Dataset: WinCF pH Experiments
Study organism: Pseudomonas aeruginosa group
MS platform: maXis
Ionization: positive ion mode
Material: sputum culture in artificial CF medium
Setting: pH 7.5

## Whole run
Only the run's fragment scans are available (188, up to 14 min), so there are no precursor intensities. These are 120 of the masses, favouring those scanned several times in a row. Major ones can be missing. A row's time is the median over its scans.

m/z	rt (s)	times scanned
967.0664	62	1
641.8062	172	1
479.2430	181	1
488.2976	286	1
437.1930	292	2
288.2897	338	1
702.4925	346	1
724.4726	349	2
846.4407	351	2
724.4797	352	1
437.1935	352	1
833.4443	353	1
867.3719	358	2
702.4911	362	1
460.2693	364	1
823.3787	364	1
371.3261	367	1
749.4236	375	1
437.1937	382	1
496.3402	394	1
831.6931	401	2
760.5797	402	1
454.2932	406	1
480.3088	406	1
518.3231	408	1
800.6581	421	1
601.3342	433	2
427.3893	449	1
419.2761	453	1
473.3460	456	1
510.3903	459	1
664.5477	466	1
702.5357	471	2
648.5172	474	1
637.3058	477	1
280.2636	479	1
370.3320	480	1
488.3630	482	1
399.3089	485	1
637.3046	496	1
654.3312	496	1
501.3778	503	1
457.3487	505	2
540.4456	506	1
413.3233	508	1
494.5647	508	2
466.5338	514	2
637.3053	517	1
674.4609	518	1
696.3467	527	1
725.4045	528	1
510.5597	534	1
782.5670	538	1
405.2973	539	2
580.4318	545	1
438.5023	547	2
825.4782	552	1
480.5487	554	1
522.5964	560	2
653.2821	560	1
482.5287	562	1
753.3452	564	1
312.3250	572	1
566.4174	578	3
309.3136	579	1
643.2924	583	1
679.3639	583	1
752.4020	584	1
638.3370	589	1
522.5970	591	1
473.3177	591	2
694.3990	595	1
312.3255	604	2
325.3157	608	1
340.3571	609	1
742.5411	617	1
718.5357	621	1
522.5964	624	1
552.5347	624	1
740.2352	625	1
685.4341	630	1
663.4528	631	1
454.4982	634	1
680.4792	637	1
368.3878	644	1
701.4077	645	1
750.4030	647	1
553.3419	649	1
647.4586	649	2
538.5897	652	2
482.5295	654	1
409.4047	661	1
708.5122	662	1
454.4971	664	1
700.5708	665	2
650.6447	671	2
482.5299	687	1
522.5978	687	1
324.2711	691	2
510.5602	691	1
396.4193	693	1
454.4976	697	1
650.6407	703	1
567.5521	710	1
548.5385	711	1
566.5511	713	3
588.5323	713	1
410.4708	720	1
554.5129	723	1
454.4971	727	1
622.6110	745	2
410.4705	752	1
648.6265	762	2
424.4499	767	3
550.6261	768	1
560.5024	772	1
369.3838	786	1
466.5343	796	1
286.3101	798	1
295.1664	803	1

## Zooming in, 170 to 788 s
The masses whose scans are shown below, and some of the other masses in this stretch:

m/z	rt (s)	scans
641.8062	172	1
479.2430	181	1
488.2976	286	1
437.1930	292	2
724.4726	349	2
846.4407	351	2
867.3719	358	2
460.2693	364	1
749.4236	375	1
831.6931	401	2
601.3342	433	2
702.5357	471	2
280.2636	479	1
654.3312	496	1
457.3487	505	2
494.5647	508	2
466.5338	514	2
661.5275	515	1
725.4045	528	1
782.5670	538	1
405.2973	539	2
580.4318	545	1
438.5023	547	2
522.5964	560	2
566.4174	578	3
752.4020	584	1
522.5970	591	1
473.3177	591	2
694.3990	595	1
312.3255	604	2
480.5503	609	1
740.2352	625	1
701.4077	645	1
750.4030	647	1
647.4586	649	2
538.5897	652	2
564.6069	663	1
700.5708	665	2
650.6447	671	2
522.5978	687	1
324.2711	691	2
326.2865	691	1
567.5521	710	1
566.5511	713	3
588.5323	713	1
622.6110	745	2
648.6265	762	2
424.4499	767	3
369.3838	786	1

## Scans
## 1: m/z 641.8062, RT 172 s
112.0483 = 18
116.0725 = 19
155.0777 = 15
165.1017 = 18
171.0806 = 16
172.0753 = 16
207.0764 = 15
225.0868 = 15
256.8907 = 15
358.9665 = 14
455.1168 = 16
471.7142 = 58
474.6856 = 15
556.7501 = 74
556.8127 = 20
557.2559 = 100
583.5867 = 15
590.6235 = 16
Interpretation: No confident match or formula.

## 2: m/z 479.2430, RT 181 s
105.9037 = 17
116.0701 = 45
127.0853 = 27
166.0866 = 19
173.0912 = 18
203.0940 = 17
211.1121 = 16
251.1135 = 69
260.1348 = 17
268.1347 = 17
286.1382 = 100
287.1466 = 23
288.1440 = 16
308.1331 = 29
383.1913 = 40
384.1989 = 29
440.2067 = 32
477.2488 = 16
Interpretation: Fragments with one fitting formula: 116.0701 C5H10NO2+.

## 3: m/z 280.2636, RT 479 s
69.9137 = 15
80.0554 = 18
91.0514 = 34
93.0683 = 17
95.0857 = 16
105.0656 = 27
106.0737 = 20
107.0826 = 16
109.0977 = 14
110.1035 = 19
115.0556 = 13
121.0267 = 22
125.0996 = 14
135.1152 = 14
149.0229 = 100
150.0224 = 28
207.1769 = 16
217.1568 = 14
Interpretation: Best ion formula, uncertain: C18H34NO+. Much of the strong signal is not assigned to this ion.

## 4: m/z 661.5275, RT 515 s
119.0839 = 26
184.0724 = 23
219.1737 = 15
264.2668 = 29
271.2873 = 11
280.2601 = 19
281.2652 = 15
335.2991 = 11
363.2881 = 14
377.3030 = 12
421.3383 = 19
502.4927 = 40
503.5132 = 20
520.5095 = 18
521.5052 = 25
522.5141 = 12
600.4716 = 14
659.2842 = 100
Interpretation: Best ion formula, uncertain: C36H74N2O6P+.

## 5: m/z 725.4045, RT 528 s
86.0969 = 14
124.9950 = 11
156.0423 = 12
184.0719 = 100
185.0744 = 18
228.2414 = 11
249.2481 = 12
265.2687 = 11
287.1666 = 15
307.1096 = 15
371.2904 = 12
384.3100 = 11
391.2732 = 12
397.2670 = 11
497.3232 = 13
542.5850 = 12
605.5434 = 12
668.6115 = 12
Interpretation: Fragments with one fitting formula: 86.0969 C5H12N+.

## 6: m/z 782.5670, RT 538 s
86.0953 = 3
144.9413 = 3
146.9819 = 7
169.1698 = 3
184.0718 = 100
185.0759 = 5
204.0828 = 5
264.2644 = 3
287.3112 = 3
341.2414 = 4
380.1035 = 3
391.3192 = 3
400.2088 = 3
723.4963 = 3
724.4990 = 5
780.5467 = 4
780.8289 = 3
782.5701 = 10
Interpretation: Ion formula C44H81NO8P+; adduct and structure open. Likely class: Glycerophospholipids. A better scan would help confirm this.
Annotated peaks: m/z 782.5701 C44H81NO8P+ (precursor)

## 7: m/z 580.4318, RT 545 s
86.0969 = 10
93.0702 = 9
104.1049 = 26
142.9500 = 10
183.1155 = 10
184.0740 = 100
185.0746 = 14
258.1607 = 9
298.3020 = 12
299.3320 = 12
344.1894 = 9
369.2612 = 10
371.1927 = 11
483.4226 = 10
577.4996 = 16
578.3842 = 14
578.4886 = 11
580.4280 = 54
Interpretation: Fragments with one fitting formula: 93.0702 C7H9+, 86.0969 C5H12N+.

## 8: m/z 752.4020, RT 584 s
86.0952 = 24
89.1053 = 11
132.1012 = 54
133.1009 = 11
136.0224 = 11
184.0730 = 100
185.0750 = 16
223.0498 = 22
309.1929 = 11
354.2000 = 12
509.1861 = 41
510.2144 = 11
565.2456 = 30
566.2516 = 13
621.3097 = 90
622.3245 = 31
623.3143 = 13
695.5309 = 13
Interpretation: Fragments with one fitting formula: 133.1009 C10H13+.

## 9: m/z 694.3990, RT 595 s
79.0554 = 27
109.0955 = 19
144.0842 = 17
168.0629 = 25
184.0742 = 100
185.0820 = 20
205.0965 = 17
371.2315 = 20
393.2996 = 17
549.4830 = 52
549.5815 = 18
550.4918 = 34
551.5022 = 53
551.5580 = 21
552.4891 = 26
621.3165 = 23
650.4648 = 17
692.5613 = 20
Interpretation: Not annotated.

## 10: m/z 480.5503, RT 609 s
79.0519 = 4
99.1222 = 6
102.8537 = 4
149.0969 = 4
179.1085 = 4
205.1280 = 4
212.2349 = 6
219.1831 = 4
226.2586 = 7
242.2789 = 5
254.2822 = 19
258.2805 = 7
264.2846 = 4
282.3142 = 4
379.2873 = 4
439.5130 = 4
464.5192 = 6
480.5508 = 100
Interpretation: Best ion formula, uncertain: C33H70N+.

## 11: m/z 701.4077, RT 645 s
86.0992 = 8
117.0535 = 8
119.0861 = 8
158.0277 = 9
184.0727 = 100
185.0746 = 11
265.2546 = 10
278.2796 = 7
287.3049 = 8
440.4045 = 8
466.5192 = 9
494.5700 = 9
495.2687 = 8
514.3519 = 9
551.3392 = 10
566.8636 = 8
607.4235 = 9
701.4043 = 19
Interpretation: Fragments with one fitting formula: 119.0861 C9H11+, 117.0535 C5H9O3+.

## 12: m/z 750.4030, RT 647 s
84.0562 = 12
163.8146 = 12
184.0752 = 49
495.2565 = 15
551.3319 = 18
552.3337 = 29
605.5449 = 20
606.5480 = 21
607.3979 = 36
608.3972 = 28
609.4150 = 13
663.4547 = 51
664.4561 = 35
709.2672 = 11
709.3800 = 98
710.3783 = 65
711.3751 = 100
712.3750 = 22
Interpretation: Tentative formulas, best first: C37H61NNaO13+, score 0.10.

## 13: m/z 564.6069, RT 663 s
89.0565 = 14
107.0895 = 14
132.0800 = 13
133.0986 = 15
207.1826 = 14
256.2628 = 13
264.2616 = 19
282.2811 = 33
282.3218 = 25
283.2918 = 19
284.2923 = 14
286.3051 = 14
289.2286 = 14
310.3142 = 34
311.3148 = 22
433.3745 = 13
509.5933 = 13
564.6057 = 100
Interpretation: Best ion formula, uncertain: C38H78NO+. A better scan would help confirm this. Much of the strong signal is not assigned to this ion.

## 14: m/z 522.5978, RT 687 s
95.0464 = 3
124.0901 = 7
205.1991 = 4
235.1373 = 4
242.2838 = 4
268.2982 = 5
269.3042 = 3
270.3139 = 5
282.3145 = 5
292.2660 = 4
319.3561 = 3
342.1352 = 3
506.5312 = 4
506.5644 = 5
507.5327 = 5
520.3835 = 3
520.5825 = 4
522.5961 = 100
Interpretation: Best ion formula, uncertain: C36H76N+.

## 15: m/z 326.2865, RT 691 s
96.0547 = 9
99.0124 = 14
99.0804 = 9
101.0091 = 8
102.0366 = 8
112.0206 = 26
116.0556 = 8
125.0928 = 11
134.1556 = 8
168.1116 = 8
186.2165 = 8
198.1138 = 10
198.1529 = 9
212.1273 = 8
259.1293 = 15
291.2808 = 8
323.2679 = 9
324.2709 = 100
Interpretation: Fragments with one fitting formula: 96.0547 C4H6N3+.

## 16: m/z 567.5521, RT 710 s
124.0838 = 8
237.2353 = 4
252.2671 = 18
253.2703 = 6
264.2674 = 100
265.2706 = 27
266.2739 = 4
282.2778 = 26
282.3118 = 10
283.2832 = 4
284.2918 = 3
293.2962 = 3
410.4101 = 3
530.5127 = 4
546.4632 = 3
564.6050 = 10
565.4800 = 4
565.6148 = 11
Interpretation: A weak lead: Cer 36:1;O2, C36H71NO3, [M+H]+. What was isolated is the M+1 isotope of that ion.

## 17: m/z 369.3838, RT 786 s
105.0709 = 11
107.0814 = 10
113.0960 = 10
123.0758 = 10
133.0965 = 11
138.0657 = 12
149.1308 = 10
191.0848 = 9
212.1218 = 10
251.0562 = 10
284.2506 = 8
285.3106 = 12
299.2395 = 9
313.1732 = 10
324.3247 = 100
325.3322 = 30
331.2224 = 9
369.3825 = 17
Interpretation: Best ion formula, uncertain: C23H49N2O+.
Annotated peaks: m/z 113.0960 C7H13O+; m/z 324.3247 C21H42NO+ (C2H7N lost); m/z 369.3825 C23H49N2O+ (precursor)
Ranked candidates for C23H48N2O [M+H]+: Stearamidopropyl dimethylamine, CCCCCCCCCCCCCCCCCC(=O)NCCCN(C)C 32%; N-[3-(dimethylamino)propyl]-16-methylheptadecanamide, CC(C)CCCCCCCCCCCCCCC(=O)NCCCN(C)C 17%; N-[1-(dimethylamino)propan-2-yl]octadecanamide, CCCCCCCCCCCCCCCCCC(=O)NC(C)CN(C)C 4%; not listed 47%

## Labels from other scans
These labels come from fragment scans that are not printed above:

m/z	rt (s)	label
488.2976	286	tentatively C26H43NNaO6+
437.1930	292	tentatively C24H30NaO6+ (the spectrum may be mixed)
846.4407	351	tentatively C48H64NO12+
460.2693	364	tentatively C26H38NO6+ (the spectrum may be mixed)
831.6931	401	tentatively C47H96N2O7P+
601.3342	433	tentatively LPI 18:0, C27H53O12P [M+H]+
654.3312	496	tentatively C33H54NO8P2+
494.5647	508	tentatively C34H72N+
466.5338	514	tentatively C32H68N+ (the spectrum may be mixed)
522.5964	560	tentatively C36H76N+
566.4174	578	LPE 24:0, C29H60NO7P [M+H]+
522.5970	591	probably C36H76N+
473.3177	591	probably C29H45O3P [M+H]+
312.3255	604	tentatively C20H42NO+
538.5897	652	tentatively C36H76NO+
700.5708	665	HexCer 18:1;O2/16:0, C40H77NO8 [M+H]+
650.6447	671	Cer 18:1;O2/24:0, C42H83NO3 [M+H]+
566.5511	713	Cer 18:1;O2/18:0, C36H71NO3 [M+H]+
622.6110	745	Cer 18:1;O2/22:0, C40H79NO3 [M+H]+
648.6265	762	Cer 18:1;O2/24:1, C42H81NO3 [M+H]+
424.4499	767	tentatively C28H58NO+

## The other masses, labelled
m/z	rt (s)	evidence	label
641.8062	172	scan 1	not assigned
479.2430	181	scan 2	not assigned
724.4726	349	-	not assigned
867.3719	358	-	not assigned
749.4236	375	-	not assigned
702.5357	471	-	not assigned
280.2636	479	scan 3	tentatively C18H34NO+ (the spectrum may be mixed)
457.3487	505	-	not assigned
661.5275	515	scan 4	tentatively C36H74N2O6P+
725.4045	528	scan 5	not assigned
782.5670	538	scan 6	probably C44H81NO8P+
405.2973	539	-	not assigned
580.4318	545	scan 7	not assigned
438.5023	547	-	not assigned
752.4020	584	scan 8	not assigned
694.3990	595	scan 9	not assigned
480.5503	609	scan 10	tentatively C33H70N+
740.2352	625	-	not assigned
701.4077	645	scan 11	not assigned
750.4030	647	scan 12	not assigned
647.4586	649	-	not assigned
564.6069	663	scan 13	tentatively C38H78NO+ (the spectrum may be mixed)
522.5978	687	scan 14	tentatively C36H76N+
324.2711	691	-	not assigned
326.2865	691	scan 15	not assigned
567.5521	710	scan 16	perhaps an isotope peak of C36H72NO3+
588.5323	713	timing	probably [M+Na]+ of the molecule that gives 566.5511 (Cer 18:1;O2/18:0)
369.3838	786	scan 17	tentatively C23H49N2O+

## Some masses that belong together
- At 713 s, 2 masses probably come from one molecule, Cer 18:1;O2/18:0 (C36H71NO3): 566.5511 [M+H]+ and 588.5323 [M+Na]+.